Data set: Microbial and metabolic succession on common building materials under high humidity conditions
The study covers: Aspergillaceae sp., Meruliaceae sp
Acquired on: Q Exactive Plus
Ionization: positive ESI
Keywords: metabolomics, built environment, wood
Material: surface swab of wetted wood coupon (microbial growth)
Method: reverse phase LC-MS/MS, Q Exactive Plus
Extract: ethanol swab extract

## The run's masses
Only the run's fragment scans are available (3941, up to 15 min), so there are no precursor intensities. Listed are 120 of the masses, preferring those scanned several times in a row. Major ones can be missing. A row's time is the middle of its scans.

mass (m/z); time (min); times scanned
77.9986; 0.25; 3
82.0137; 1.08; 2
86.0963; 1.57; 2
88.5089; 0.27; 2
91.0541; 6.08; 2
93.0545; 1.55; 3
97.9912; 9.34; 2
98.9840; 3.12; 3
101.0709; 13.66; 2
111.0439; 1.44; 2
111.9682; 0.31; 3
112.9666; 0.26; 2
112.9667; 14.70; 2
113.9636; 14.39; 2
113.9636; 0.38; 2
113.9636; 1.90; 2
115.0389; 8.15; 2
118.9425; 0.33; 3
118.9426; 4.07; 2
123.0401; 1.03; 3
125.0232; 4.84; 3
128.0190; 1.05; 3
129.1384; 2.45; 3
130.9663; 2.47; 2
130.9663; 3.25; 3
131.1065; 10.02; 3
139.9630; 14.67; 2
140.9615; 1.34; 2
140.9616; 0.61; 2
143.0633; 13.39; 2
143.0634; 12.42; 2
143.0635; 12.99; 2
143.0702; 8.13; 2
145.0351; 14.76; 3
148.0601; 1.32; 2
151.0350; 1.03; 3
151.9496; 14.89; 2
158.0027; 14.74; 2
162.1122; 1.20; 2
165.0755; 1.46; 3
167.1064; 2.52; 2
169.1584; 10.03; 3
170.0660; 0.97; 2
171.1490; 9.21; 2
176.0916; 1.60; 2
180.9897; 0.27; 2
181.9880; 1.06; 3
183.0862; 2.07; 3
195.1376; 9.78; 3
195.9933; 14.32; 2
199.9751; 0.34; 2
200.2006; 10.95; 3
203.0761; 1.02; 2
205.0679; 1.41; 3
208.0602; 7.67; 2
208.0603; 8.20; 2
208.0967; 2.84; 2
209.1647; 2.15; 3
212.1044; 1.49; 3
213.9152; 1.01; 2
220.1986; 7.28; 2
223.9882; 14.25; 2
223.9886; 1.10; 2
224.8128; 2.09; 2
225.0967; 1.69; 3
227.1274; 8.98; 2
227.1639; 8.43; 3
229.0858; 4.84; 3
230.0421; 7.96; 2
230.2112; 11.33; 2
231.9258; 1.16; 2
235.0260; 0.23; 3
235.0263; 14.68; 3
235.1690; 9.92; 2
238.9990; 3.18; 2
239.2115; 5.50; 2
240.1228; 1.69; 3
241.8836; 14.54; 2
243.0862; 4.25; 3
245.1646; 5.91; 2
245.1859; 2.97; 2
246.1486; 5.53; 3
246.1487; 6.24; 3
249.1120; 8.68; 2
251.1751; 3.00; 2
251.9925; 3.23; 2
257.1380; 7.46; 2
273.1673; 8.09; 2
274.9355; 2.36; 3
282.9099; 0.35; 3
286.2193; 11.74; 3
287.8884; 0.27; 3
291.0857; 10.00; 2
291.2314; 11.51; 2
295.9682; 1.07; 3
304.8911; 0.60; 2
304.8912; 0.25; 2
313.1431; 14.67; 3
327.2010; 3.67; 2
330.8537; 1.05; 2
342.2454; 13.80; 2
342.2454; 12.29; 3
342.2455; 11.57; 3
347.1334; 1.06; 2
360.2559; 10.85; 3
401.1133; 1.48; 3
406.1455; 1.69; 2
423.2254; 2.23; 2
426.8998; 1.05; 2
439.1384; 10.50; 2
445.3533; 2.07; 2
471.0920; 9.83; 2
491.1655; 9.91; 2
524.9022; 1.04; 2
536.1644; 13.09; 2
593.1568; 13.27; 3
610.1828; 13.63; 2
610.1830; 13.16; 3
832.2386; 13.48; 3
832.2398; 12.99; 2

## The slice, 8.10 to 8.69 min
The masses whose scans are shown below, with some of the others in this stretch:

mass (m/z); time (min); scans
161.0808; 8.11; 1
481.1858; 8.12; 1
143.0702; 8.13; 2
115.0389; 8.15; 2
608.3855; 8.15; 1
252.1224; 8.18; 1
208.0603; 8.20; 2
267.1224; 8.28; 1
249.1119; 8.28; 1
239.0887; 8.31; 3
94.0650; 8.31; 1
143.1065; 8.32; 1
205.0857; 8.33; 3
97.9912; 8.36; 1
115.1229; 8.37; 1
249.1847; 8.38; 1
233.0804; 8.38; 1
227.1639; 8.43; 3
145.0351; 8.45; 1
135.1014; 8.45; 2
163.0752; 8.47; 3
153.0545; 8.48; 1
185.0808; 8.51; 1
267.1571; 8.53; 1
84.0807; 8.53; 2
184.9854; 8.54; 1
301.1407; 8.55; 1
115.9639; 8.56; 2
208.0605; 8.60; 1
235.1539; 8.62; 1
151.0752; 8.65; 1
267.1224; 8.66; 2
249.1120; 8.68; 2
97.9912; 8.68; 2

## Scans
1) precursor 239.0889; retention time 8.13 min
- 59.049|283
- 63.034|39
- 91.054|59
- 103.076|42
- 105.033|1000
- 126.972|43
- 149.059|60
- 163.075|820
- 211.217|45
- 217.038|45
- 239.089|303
Tentatively Lactone G (AA-DEG), O=C1CCCCC(=O)OCCOCCO1 (C10H16O5, [M+Na]+). Another ion of the same compound would help confirm this.
Annotated peaks:
239.089 = C10H16NaO5+ (precursor)
163.075 = C10H11O2+
149.059 = C9H9O2+
105.033 = C7H5O+
103.076 = C5H11O2+
91.054 = C7H7+
59.049 = C3H7O+

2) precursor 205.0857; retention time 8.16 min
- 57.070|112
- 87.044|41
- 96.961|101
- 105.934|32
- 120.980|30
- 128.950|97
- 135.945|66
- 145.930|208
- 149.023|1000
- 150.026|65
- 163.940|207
[M+H-H2O]+ of C12H14O4; a weak lead is Monobutyl phthalate, CCCCOC(=O)c1ccccc1C(=O)O or something close to it.
Annotated peaks:
149.023 = C8H5O3+ (loss of C4H8)
87.044 = C4H7O2+
57.070 = C4H9+
Chance of each structure for C12H14O4 [M+H-H2O]+:
0.27 Monobutyl phthalate, CCCCOC(=O)c1ccccc1C(=O)O
0.73 none of these

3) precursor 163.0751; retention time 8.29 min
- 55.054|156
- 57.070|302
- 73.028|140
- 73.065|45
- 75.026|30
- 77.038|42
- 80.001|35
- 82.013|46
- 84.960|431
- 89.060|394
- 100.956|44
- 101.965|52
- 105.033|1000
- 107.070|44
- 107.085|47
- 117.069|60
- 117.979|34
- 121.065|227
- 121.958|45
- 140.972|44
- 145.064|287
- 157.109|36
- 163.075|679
Ion C10H11O2+, likely [M+H]+ of C10H10O2; structure open.
Annotated peaks:
163.075 = C10H11O2+ (precursor)
145.064 = C10H9O+ (loss of H2O)
121.065 = C8H9O+ (loss of C2H2O)
117.069 = C9H9+ (loss of CH2O2)
107.085 = C8H11+ (loss of C2O2)
105.033 = C7H5O+ (loss of C3H6O)
77.038 = C6H5+ (loss of C4H6O2)
73.028 = C3H5O2+ (loss of C7H6)
55.054 = C4H7+
Chance of each structure for C10H10O2 [M+H]+:
0.38 Benzoylacetone, CC(=O)CC(=O)c1ccccc1
0.09 1-(7-methoxycyclohepta-1,3,4,6-tetraen-1-yl)ethanone, COC1=CC=C=CC=C1C(C)=O
0.07 3-hydroxy-1-phenylbut-3-en-1-one, C=C(O)CC(=O)c1ccccc1
0.46 none of these

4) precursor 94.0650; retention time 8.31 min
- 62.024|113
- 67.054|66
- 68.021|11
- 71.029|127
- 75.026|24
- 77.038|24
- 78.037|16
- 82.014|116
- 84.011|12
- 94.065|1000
Ion formula C6H8N+; adduct and structure open. This scan alone may not settle the call.

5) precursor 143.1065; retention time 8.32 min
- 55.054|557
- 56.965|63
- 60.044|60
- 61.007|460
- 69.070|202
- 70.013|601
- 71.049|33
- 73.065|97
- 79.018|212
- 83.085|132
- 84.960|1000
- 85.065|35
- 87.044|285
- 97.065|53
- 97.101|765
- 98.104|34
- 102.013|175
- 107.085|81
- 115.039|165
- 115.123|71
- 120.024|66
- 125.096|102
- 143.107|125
Ion C8H15O2+, likely [M+H]+ of C8H14O2; structure open.

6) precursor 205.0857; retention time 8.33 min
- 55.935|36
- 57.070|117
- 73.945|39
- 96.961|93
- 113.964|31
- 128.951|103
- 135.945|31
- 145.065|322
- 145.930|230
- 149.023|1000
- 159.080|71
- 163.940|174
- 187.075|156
Ion formula C12H13O3+; adduct and structure open.
Annotated peaks:
187.075 = C12H11O2+ (loss of H2O)
159.080 = C11H11O+ (loss of CH2O2)
149.023 = C8H5O3+ (loss of C4H8)
145.065 = C10H9O+ (loss of C2H4O2)
57.070 = C4H9+

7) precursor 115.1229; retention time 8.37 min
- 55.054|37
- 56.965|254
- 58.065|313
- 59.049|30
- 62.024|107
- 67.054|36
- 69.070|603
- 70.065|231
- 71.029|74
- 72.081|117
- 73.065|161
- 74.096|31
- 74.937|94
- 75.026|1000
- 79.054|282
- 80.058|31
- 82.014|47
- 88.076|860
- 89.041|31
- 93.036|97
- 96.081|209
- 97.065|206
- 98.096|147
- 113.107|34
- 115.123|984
Ion formula C6H15N2+; adduct and structure open.

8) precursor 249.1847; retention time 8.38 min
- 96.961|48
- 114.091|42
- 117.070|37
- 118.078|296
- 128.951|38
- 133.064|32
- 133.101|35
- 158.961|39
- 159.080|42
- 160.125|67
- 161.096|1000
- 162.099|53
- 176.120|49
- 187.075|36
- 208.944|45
Ion formula C16H25O2+; adduct and structure open. May be an in-source fragment.
Annotated peaks:
161.096 = C11H13O+ (loss of C5H12O)
118.078 = C9H10+•

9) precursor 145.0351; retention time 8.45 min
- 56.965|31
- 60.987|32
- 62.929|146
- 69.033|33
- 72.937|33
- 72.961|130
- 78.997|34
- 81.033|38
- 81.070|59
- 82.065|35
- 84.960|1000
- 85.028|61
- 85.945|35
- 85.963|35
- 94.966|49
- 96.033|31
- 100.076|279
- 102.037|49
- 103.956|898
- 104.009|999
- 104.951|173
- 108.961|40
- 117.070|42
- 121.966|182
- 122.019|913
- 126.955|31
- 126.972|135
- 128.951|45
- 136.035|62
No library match. No confident formula. Small ions: 85.028 C4H5O2+.

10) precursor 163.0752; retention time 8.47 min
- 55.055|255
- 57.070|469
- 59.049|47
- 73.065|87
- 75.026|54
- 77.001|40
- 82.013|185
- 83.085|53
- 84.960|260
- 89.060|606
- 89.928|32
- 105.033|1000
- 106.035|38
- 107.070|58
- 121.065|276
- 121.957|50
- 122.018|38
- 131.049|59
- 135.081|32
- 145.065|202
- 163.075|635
Ion formula C10H11O2+; adduct and structure open.
Annotated peaks:
163.075 = C10H11O2+ (precursor)
145.065 = C10H9O+ (loss of H2O)
131.049 = C9H7O+ (loss of CH4O)
121.065 = C8H9O+ (loss of C2H2O)
105.033 = C7H5O+ (loss of C3H6O)
59.049 = C3H7O+
55.055 = C4H7+

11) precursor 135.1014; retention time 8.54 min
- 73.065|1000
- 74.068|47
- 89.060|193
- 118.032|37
Ion formula C6H15O3+; adduct and structure open. Likely class: Organooxygen compounds.
Annotated peaks:
89.060 = C4H9O2+ (loss of C2H6O)
73.065 = C4H9O+ (loss of C2H6O2)

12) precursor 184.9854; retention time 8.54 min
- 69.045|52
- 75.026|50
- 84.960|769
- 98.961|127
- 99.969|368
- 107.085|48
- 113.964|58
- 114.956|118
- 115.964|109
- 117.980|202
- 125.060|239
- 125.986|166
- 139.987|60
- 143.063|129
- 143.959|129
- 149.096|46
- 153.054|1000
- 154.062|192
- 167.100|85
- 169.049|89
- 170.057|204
Reads as inorganic or metal-containing ion.

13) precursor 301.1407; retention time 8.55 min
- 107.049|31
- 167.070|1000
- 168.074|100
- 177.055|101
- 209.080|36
Tentative composition C16H22NaO4+.
Annotated peaks:
177.055 = C10H9O3+
167.070 = C9H11O3+

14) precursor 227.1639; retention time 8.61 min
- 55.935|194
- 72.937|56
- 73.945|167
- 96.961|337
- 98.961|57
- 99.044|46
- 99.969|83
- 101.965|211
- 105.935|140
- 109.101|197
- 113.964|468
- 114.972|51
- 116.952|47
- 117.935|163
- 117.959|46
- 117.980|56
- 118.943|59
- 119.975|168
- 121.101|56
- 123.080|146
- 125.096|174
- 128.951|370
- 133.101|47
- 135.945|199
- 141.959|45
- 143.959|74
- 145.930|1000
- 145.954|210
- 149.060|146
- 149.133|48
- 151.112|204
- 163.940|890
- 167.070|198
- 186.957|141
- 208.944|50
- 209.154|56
Reads as inorganic or metal-containing ion.

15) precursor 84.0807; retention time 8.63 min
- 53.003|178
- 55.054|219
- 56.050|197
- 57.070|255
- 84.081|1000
Ion C5H10N+, likely [M+H]+ of C5H9N; structure open.
Annotated peaks:
84.081 = C5H10N+ (precursor)
57.070 = C4H9+ (loss of HCN)
56.050 = C3H6N+ (loss of C2H4)
55.054 = C4H7+ (loss of CH3N)
Chance of each structure for C5H9N [M+H]+:
0.35 Pentanenitrile, CCCCC#N
0.20 2-Methylbutyronitrile, CCC(C)C#N
0.08 2-ethyl-2-methylazirine, CCC1(C)C=N1
0.37 none of these

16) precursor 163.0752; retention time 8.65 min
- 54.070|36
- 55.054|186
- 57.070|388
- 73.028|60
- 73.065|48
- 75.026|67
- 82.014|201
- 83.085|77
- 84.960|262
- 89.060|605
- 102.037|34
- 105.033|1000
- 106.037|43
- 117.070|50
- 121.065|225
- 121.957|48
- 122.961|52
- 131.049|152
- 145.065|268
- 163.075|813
Ion formula C10H11O2+; adduct and structure open.
Annotated peaks:
163.075 = C10H11O2+ (precursor)
145.065 = C10H9O+ (loss of H2O)
131.049 = C9H7O+ (loss of CH4O)
121.065 = C8H9O+ (loss of C2H2O)
117.070 = C9H9+ (loss of CH2O2)
105.033 = C7H5O+ (loss of C3H6O)
73.028 = C3H5O2+ (loss of C7H6)
55.054 = C4H7+

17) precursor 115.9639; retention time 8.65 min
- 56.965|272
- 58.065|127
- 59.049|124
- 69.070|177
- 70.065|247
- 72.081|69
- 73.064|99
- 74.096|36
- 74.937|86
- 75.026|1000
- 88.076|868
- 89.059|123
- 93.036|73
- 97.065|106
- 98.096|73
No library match. No confident formula.

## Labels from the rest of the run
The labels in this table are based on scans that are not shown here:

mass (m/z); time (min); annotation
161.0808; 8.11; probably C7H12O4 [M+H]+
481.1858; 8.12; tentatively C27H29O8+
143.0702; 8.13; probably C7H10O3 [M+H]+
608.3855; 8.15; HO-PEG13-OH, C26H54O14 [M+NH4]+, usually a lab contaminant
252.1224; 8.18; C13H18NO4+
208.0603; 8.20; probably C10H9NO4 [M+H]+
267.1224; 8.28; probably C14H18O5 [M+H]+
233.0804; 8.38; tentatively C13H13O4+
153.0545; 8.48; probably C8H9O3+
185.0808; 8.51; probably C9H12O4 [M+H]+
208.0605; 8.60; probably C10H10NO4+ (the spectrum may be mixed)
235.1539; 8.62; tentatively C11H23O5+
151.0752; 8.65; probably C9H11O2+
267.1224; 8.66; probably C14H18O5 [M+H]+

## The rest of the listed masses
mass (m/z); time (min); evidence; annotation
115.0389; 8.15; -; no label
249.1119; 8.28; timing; probably [M+H-H2O]+ of the molecule that gives 267.1224 (C14H18O5)
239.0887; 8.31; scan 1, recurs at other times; tentatively Lactone G (AA-DEG), C10H16O5 [M+Na]+, usually a lab contaminant (perhaps background, or a peak's tail)
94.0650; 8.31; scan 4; probably C6H8N+
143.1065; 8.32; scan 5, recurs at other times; probably C8H14O2 [M+H]+ (perhaps background, or a peak's tail)
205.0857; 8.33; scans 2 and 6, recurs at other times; tentatively Monobutyl phthalate or an isomer, C12H14O4 [M+H-H2O]+, usually a lab contaminant (perhaps background, or a peak's tail)
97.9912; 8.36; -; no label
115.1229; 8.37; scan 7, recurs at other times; probably C6H15N2+ (perhaps background, or a peak's tail)
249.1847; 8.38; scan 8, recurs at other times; C16H25O2+ (perhaps background, or a peak's tail)
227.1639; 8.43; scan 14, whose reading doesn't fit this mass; no label
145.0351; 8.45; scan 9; no label
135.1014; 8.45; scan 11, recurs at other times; C6H15O3+ (perhaps background, or a peak's tail)
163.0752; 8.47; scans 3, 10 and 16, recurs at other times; probably C10H10O2 [M+H]+ (perhaps background, or a peak's tail)
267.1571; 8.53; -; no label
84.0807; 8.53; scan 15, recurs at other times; probably C5H9N [M+H]+ (perhaps background, or a peak's tail)
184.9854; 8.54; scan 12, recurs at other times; probably an inorganic or metal-containing ion (perhaps background, or a peak's tail)
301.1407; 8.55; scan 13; tentatively C16H22NaO4+
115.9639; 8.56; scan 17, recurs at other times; no label (perhaps background, or a peak's tail)
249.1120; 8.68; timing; probably [M+H-H2O]+ of the molecule that gives 267.1224 (C14H18O5)
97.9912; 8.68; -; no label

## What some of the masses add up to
- At 8.28 min, 2 masses probably come from one molecule, C14H18O5: 267.1224 [M+H]+ and 249.1119 [M+H-H2O]+.
- At 8.66 min, 2 masses probably come from one molecule, C14H18O5: 267.1224 [M+H]+ and 249.1120 [M+H-H2O]+.